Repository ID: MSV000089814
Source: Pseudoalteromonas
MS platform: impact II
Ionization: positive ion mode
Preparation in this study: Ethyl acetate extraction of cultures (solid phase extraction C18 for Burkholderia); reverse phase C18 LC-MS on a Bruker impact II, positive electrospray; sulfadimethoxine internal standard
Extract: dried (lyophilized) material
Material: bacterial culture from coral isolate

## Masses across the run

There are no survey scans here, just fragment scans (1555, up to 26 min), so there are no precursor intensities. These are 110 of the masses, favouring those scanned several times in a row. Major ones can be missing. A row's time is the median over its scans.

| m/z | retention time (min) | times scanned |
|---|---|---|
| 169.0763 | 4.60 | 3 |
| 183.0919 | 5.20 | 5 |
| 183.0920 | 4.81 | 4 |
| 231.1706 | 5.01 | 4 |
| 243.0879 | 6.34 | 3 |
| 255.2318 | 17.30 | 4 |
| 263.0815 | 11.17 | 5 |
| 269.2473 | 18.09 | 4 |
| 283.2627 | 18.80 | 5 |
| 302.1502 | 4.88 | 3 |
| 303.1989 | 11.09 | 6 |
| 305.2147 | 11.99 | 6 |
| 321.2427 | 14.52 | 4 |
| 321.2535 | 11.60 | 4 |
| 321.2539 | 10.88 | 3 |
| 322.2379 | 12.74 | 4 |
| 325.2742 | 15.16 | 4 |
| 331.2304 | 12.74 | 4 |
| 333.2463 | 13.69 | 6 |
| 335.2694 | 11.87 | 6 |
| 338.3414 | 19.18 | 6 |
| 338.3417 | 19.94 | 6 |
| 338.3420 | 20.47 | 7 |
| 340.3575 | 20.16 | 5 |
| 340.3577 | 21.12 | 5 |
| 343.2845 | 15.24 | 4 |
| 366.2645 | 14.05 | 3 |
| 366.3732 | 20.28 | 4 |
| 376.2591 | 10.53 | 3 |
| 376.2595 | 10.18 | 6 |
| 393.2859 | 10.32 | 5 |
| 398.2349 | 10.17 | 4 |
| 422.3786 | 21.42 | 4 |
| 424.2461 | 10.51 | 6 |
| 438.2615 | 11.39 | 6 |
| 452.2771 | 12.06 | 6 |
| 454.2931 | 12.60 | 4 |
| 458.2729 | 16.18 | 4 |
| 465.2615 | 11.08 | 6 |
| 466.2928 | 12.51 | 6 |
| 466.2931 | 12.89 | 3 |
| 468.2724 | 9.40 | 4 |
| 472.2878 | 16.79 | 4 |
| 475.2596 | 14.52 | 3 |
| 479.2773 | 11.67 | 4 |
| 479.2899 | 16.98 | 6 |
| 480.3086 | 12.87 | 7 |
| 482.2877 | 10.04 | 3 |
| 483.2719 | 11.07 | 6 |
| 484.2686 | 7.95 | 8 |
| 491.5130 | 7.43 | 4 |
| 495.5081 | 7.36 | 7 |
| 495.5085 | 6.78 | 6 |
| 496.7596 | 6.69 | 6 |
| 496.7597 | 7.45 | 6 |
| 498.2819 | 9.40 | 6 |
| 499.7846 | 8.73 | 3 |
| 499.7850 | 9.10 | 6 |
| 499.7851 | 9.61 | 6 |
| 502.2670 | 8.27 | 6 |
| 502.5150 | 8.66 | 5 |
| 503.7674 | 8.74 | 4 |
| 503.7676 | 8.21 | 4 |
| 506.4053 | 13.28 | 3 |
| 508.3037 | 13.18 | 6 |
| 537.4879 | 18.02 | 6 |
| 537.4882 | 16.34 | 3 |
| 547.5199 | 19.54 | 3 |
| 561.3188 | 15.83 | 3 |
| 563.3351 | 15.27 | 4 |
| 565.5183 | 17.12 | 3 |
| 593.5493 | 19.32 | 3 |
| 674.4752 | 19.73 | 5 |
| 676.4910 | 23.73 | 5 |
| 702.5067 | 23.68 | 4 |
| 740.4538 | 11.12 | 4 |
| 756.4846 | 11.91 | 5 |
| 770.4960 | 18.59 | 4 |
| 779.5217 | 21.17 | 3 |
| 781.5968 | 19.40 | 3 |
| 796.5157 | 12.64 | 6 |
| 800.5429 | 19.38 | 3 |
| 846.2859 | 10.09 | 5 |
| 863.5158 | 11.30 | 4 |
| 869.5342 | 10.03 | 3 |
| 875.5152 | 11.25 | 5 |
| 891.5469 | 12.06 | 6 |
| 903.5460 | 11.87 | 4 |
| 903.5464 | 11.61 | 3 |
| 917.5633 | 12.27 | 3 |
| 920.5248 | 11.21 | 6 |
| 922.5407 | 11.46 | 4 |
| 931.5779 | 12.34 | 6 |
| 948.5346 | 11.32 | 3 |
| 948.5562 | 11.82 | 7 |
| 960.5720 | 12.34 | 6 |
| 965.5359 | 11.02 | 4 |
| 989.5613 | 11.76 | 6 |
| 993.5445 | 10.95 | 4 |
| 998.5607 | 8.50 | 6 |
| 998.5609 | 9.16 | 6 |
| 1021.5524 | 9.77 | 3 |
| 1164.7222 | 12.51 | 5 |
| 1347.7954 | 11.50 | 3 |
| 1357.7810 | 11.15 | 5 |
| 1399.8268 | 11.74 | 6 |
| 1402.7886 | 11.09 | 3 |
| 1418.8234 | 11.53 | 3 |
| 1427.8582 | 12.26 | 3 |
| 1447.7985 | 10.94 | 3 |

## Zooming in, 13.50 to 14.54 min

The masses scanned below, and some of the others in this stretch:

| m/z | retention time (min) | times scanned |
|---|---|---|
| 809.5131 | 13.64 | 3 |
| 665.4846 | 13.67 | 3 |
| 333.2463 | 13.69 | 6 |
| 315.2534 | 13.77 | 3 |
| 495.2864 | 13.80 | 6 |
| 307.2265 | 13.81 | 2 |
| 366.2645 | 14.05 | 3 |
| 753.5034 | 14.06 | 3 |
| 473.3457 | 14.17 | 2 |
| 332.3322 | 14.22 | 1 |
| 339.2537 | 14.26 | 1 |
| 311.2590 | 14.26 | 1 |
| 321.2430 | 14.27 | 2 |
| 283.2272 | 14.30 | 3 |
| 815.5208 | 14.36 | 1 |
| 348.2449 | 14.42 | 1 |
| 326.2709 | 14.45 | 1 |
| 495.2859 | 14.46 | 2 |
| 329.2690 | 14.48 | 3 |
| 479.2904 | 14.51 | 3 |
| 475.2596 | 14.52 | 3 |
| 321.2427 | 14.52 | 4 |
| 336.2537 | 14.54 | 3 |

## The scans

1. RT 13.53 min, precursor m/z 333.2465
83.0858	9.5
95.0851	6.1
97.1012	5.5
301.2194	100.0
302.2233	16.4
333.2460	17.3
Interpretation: Candidate ion formulas, none certain: C18H37O3S+, score 0.74. Top candidate: [M+H]+ of C18H36O3S. Assuming C18H37O3S+: fragment formulas: 301.2194 C17H33O2S+, 97.1012 C7H13+, 95.0851 C7H11+, 83.0858 C6H11+. Losses from the precursor: CH4O to 301.2194.

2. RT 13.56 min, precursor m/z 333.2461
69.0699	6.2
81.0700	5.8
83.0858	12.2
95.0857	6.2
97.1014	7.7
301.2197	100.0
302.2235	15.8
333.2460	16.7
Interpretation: Candidate ion formulas, none certain: C18H37O3S+, score 0.55. Top candidate: [M+H]+ of C18H36O3S. Assuming C18H37O3S+: assigned ions: 301.2197 C17H33O2S+, 97.1014 C7H13+, 95.0857 C7H11+, 83.0858 C6H11+, 81.0700 C6H9+, 69.0699 C5H9+. Losses from the precursor: CH4O to 301.2197.

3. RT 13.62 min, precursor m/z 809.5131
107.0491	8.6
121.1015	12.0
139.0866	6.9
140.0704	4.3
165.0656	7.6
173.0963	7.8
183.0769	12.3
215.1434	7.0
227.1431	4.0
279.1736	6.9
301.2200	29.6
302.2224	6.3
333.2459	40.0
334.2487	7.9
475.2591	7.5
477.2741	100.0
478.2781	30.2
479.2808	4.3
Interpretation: Low-mass fragments fit 139.0866 C7H11N2O+, 121.1015 C9H13+, 107.0491 C7H7O+.

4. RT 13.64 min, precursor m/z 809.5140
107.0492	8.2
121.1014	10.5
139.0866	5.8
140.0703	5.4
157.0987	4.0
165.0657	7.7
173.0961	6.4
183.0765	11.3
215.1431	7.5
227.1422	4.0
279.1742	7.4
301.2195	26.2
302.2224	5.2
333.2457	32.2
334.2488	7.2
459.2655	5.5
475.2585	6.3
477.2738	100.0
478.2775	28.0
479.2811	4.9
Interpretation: Low-mass fragments fit 139.0866 C7H11N2O+, 121.1014 C9H13+, 107.0492 C7H7O+.

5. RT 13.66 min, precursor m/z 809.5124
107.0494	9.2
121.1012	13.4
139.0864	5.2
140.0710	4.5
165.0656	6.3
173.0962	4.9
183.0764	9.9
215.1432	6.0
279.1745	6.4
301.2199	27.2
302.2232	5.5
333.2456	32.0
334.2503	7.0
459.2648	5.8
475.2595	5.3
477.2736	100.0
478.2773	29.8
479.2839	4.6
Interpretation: Low-mass fragments fit 121.1012 C9H13+, 107.0494 C7H7O+.

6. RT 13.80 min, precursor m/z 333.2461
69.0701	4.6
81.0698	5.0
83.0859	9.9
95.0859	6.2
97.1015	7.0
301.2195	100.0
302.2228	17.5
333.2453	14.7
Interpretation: Candidate ion formulas, none certain: C18H37O3S+, score 0.88. Top candidate: [M+H]+ of C18H36O3S. Assuming C18H37O3S+: assigned product ions: 301.2195 C17H33O2S+, 97.1015 C7H13+, 95.0859 C7H11+, 83.0859 C6H11+, 81.0698 C6H9+, 69.0701 C5H9+. Losses from the precursor: CH4O to 301.2195.

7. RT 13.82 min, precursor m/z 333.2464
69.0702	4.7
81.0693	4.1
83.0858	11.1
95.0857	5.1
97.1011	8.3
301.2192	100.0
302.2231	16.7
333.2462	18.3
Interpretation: Candidate ion formulas, none certain: C18H37O3S+, score 0.74. Top candidate: [M+H]+ of C18H36O3S. Assuming C18H37O3S+: fragments: 301.2192 C17H33O2S+, 97.1011 C7H13+, 95.0857 C7H11+, 83.0858 C6H11+, 81.0693 C6H9+, 69.0702 C5H9+. Losses from the precursor: CH4O to 301.2192.

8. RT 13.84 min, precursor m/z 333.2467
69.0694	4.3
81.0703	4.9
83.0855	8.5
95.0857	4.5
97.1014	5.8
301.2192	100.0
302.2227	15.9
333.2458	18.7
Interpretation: Candidate ion formulas, none certain: C18H37O3S+, score 0.50. Top candidate: [M+H]+ of C18H36O3S. Assuming C18H37O3S+: assigned product ions: 301.2192 C17H33O2S+, 97.1014 C7H13+, 95.0857 C7H11+, 83.0855 C6H11+, 81.0703 C6H9+, 69.0694 C5H9+.

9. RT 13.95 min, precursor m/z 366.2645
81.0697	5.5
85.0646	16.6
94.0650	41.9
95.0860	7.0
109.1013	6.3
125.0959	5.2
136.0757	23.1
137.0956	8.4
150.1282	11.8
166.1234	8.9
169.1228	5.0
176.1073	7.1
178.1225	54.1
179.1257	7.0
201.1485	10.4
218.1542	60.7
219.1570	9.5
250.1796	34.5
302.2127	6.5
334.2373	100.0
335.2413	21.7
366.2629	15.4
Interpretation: C21H36NO4+; most likely C21H35NO4 as [M+H]+. No structure assigned.
Assigned peaks: 81.0697 = C6H9+ | 85.0646 = C5H9O+ | 94.0650 = C6H8N+ | 95.0860 = C7H11+ | 109.1013 = C8H13+ | 125.0959 = C8H13O+ | 136.0757 = C8H10NO+ | 137.0956 = C9H13O+ | 150.1282 = C10H16N+ | 166.1234 = C10H16NO+ | 169.1228 = C10H17O2+ | 176.1073 = C11H14NO+ | 178.1225 = C11H16NO+ | 201.1485 = C11H21O3+ | 218.1542 = C14H20NO+ | 250.1796 = C15H24NO2+ | 302.2127 = C19H28NO2+ | 334.2373 = C20H32NO3+ loss of CH4O | 366.2629 = precursor

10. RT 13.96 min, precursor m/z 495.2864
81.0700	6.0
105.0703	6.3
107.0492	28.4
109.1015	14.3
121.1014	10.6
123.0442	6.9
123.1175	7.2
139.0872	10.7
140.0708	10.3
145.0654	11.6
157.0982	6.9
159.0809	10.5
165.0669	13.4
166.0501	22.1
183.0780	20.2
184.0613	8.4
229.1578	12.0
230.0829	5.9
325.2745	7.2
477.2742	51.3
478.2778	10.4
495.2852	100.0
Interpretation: C29H39N2O5+; most likely C29H38N2O5 as [M+H]+. No structure assigned.
Chance of each structure for C29H38N2O5 [M+H]+: 0.13 Ikarugamycin epoxide, CCC1C(C)CC2C3CC4C=CC(O)=C5C(=O)NC(CCCNC(=O)C=CCC4C3C3OC3C12)C5=O | 0.13 Xanthobaccin C, CCC1CC2CC3C4CC=CC(=O)NCCCC5NC(=O)C(=C5O)C(=O)C=CC4CC(=O)C3C2C1C | 0.74 something else
Assigned peaks: 81.0700 = C6H9+ | 105.0703 = C8H9+ | 107.0492 = C7H7O+ | 109.1015 = C8H13+ | 121.1014 = C9H13+ | 123.0442 = C7H7O2+ | 123.1175 = C9H15+ | 139.0872 = C7H11N2O+ | 140.0708 = C7H10NO2+ | 145.0654 = C10H9O+ | 159.0809 = C11H11O+ | 165.0669 = C8H9N2O2+ | 166.0501 = C8H8NO3+ | 184.0613 = C8H10NO4+ | 229.1578 = C16H21O+ | 230.0829 = C16H10N2+• | 477.2742 = C29H37N2O4+ loss of H2O | 495.2852 = precursor

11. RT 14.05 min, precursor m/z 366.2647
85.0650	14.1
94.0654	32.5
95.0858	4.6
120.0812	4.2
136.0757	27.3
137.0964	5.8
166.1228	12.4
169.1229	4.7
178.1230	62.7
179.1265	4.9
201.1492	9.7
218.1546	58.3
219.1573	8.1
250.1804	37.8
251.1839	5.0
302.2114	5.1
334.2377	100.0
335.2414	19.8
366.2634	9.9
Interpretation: C21H36NO4+; most likely C21H35NO4 as [M+H]+. No structure assigned.
Assigned peaks: 85.0650 = C5H9O+ | 94.0654 = C6H8N+ | 95.0858 = C7H11+ | 120.0812 = C8H10N+ | 136.0757 = C8H10NO+ | 137.0964 = C9H13O+ | 166.1228 = C10H16NO+ | 169.1229 = C10H17O2+ | 178.1230 = C11H16NO+ | 201.1492 = C11H21O3+ | 218.1546 = C14H20NO+ | 250.1804 = C15H24NO2+ | 302.2114 = C19H28NO2+ | 334.2377 = C20H32NO3+ loss of CH4O | 366.2634 = precursor

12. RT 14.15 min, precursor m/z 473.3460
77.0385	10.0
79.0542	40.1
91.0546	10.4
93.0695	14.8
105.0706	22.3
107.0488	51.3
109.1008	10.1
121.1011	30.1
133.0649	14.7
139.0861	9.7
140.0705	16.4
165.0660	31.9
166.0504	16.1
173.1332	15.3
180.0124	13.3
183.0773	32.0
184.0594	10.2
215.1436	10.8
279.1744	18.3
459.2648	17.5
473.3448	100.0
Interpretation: Low-mass fragments fit 173.1332 C13H17+, 140.0705 C7H10NO2+, 121.1011 C9H13+, 109.1008 C8H13+, 105.0706 C8H9+, 93.0695 C7H9+, 91.0546 C7H7+, 79.0542 C6H7+, 77.0385 C6H5+.

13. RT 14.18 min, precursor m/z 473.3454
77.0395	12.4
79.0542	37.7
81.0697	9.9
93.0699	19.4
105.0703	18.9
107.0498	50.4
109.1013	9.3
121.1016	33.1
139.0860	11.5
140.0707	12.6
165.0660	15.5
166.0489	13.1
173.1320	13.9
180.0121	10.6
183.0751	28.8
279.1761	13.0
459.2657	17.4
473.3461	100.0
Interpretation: Low-mass fragments fit 173.1320 C13H17+, 140.0707 C7H10NO2+, 121.1016 C9H13+, 109.1013 C8H13+, 107.0498 C7H7O+, 105.0703 C8H9+, 93.0699 C7H9+, 81.0697 C6H9+, 79.0542 C6H7+.

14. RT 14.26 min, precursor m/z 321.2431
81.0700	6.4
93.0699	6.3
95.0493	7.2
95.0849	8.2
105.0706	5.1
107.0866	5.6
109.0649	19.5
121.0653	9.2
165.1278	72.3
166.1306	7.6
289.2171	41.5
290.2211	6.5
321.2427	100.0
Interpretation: Composition C20H33O3+; not identified further.
Chance of each structure: 0.27 methyl (E)-9-(3-methyl-5-pentylfuran-2-yl)non-8-enoate, CCCCCc1cc(C)c(C=CCCCCCCC(=O)OC)o1 as [M+H]+ | 0.06 methyl 9-hydroxy-9-(3-methyl-5-pentylfuran-2-yl)nonanoate, CCCCCc1cc(C)c(C(O)CCCCCCCC(=O)OC)o1 as [M+H-H2O]+ | 0.67 something else
Assigned peaks: 81.0700 = C6H9+ | 93.0699 = C7H9+ | 95.0493 = C6H7O+ | 95.0849 = C7H11+ | 105.0706 = C8H9+ | 109.0649 = C7H9O+ | 121.0653 = C8H9O+ | 165.1278 = C11H17O+ | 289.2171 = C19H29O2+ loss of CH4O | 321.2427 = precursor

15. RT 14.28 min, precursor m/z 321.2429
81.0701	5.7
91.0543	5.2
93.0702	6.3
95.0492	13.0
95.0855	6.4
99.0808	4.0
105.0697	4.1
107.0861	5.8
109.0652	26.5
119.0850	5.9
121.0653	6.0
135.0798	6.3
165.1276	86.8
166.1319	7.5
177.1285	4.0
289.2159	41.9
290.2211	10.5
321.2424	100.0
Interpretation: Composition C20H33O3+; not identified further.
Assigned peaks: 81.0701 = C6H9+ | 91.0543 = C7H7+ | 93.0702 = C7H9+ | 95.0492 = C6H7O+ | 95.0855 = C7H11+ | 99.0808 = C6H11O+ | 105.0697 = C8H9+ | 107.0861 = C8H11+ | 109.0652 = C7H9O+ | 119.0850 = C9H11+ | 121.0653 = C8H9O+ | 135.0798 = C9H11O+ | 165.1276 = C11H17O+ | 289.2159 = C19H29O2+ loss of CH4O | 321.2424 = precursor

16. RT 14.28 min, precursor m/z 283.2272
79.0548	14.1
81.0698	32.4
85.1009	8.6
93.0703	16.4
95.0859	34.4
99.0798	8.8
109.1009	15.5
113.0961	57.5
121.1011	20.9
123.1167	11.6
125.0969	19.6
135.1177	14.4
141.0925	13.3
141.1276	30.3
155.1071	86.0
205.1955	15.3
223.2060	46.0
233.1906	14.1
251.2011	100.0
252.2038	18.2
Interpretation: Tentatively the lipid FA 16:2;O methyl ester (C17H30O3, [M+H]+).
Assigned peaks: 79.0548 = C6H7+ | 81.0698 = C6H9+ | 85.1009 = C6H13+ | 93.0703 = C7H9+ | 95.0859 = C7H11+ | 99.0798 = C6H11O+ | 109.1009 = C8H13+ | 113.0961 = C7H13O+ | 121.1011 = C9H13+ | 123.1167 = C9H15+ | 125.0969 = C8H13O+ | 135.1177 = C10H15+ | 141.1276 = C9H17O+ | 155.1071 = C9H15O2+ | 205.1955 = C15H25+ loss of C2H6O3 | 223.2060 = C15H27O+ loss of C2H4O2 | 233.1906 = C16H25O+ | 251.2011 = C16H27O2+ loss of CH4O

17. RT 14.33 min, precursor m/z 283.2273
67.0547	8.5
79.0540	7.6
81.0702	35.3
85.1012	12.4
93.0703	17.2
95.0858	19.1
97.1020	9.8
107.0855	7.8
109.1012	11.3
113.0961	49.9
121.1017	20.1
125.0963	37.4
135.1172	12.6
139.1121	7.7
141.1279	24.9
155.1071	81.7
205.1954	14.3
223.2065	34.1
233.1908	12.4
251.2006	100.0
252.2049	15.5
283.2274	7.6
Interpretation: Tentatively the lipid FA 16:2;O methyl ester (C17H30O3, [M+H]+).
Assigned peaks: 67.0547 = C5H7+ | 79.0540 = C6H7+ | 81.0702 = C6H9+ | 85.1012 = C6H13+ | 93.0703 = C7H9+ | 95.0858 = C7H11+ | 97.1020 = C7H13+ | 107.0855 = C8H11+ | 109.1012 = C8H13+ | 113.0961 = C7H13O+ | 121.1017 = C9H13+ | 125.0963 = C8H13O+ | 135.1172 = C10H15+ | 139.1121 = C9H15O+ | 141.1279 = C9H17O+ | 155.1071 = C9H15O2+ | 205.1954 = C15H25+ loss of C2H6O3 | 223.2065 = C15H27O+ loss of C2H4O2 | 233.1908 = C16H25O+ | 251.2006 = C16H27O2+ loss of CH4O | 283.2274 = precursor

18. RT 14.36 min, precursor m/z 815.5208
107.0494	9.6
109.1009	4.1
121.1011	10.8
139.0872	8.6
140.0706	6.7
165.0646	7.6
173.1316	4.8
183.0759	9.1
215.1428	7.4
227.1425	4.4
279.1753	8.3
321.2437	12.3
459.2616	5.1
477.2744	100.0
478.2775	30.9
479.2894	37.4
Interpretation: Low-mass fragments fit 140.0706 C7H10NO2+, 139.0872 C7H11N2O+, 121.1011 C9H13+, 107.0494 C7H7O+.

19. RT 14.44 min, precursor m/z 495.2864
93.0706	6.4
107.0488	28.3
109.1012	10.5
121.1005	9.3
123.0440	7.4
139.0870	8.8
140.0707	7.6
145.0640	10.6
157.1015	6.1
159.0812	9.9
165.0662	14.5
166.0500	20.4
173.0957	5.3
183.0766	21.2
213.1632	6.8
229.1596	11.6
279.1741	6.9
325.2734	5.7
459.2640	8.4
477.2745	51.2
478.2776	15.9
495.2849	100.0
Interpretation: C29H39N2O5+; most likely C29H38N2O5 as [M+H]+. No structure assigned.
Chance of each structure for C29H38N2O5 [M+H]+: 0.13 Ikarugamycin epoxide, CCC1C(C)CC2C3CC4C=CC(O)=C5C(=O)NC(CCCNC(=O)C=CCC4C3C3OC3C12)C5=O | 0.13 Xanthobaccin C, CCC1CC2CC3C4CC=CC(=O)NCCCC5NC(=O)C(=C5O)C(=O)C=CC4CC(=O)C3C2C1C | 0.74 something else
Assigned peaks: 93.0706 = C7H9+ | 107.0488 = C7H7O+ | 109.1012 = C8H13+ | 121.1005 = C9H13+ | 123.0440 = C7H7O2+ | 139.0870 = C7H11N2O+ | 140.0707 = C7H10NO2+ | 145.0640 = C10H9O+ | 157.1015 = C12H13+ | 159.0812 = C11H11O+ | 165.0662 = C8H9N2O2+ | 166.0500 = C8H8NO3+ | 173.0957 = C12H13O+ | 183.0766 = C8H11N2O3+ | 213.1632 = C16H21+ | 229.1596 = C16H21O+ | 279.1741 = C20H23O+ | 459.2640 = C29H35N2O3+ loss of 2 H2O | 477.2745 = C29H37N2O4+ loss of H2O | 495.2849 = precursor

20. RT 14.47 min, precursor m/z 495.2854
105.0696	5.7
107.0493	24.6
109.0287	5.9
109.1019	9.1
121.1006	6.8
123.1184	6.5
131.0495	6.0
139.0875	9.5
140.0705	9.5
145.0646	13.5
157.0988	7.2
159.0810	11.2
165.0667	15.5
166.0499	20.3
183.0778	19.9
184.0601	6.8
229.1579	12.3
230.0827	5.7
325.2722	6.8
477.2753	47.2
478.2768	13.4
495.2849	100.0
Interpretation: C29H39N2O5+; most likely C29H38N2O5 as [M+H]+. No structure assigned.
Chance of each structure for C29H38N2O5 [M+H]+: 0.13 Ikarugamycin epoxide, CCC1C(C)CC2C3CC4C=CC(O)=C5C(=O)NC(CCCNC(=O)C=CCC4C3C3OC3C12)C5=O | 0.13 Xanthobaccin C, CCC1CC2CC3C4CC=CC(=O)NCCCC5NC(=O)C(=C5O)C(=O)C=CC4CC(=O)C3C2C1C | 0.74 something else
Assigned peaks: 105.0696 = C8H9+ | 107.0493 = C7H7O+ | 109.0287 = C6H5O2+ | 109.1019 = C8H13+ | 121.1006 = C9H13+ | 131.0495 = C9H7O+ | 139.0875 = C7H11N2O+ | 140.0705 = C7H10NO2+ | 145.0646 = C10H9O+ | 159.0810 = C11H11O+ | 165.0667 = C8H9N2O2+ | 166.0499 = C8H8NO3+ | 184.0601 = C8H10NO4+ | 229.1579 = C16H21O+ | 477.2753 = C29H37N2O4+ loss of H2O | 495.2849 = precursor

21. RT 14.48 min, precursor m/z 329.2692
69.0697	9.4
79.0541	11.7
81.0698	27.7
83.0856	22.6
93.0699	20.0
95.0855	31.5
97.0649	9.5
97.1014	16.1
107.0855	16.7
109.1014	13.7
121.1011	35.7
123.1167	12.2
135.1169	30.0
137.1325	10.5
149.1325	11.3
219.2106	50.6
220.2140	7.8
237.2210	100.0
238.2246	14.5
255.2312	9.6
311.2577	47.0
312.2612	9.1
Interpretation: Probably MG 16:1, C19H36O4, as [M+H]+.
Assigned peaks: 69.0697 = C5H9+ | 79.0541 = C6H7+ | 81.0698 = C6H9+ | 83.0856 = C6H11+ | 93.0699 = C7H9+ | 95.0855 = C7H11+ | 97.0649 = C6H9O+ | 97.1014 = C7H13+ | 107.0855 = C8H11+ | 109.1014 = C8H13+ | 121.1011 = C9H13+ | 123.1167 = C9H15+ | 135.1169 = C10H15+ | 137.1325 = C10H17+ | 149.1325 = C11H17+ | 219.2106 = C16H27+ | 237.2210 = C16H29O+ loss of C3H8O3 | 255.2312 = C16H31O2+ loss of C3H6O2 | 311.2577 = C19H35O3+ loss of H2O

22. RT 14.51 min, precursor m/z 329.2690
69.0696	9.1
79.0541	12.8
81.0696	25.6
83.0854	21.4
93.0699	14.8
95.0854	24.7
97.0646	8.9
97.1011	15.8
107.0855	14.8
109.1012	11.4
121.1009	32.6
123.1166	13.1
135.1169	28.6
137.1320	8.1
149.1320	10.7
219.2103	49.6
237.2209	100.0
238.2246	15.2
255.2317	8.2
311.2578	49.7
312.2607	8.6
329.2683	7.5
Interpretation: Probably MG 16:1, C19H36O4, as [M+H]+.
Assigned peaks: 69.0696 = C5H9+ | 79.0541 = C6H7+ | 81.0696 = C6H9+ | 83.0854 = C6H11+ | 93.0699 = C7H9+ | 95.0854 = C7H11+ | 97.0646 = C6H9O+ | 97.1011 = C7H13+ | 107.0855 = C8H11+ | 109.1012 = C8H13+ | 121.1009 = C9H13+ | 123.1166 = C9H15+ | 135.1169 = C10H15+ | 137.1320 = C10H17+ | 149.1320 = C11H17+ | 219.2103 = C16H27+ | 237.2209 = C16H29O+ loss of C3H8O3 | 255.2317 = C16H31O2+ loss of C3H6O2 | 311.2578 = C19H35O3+ loss of H2O | 329.2683 = precursor

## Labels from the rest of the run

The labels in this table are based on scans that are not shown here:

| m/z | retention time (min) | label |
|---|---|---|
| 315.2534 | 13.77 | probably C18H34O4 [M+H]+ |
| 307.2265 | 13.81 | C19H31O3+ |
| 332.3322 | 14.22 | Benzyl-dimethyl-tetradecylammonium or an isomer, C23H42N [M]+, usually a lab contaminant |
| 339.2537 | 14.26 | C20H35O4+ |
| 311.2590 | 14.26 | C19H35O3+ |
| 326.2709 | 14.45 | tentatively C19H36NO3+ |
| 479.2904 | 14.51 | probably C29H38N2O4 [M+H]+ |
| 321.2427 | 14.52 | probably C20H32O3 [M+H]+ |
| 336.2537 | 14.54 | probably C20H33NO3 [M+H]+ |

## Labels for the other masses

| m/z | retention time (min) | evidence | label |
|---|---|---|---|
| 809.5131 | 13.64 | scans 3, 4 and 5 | no label |
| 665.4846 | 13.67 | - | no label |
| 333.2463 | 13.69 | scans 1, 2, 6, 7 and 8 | no label |
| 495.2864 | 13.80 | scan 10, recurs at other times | probably C29H38N2O5 [M+H]+ (perhaps background, or a peak's tail) |
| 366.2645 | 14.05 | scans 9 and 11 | probably C21H35NO4 [M+H]+ |
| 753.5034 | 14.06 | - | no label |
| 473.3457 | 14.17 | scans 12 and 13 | no label |
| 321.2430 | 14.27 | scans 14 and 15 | C20H33O3+ |
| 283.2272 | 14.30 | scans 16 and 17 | tentatively FA 16:2;O methyl ester, C17H30O3 [M+H]+ |
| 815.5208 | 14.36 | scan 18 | no label |
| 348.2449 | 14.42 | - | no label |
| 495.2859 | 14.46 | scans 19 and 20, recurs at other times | probably C29H38N2O5 [M+H]+ (perhaps background, or a peak's tail) |
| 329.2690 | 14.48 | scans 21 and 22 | likely MG 16:1, C19H36O4 [M+H]+ |
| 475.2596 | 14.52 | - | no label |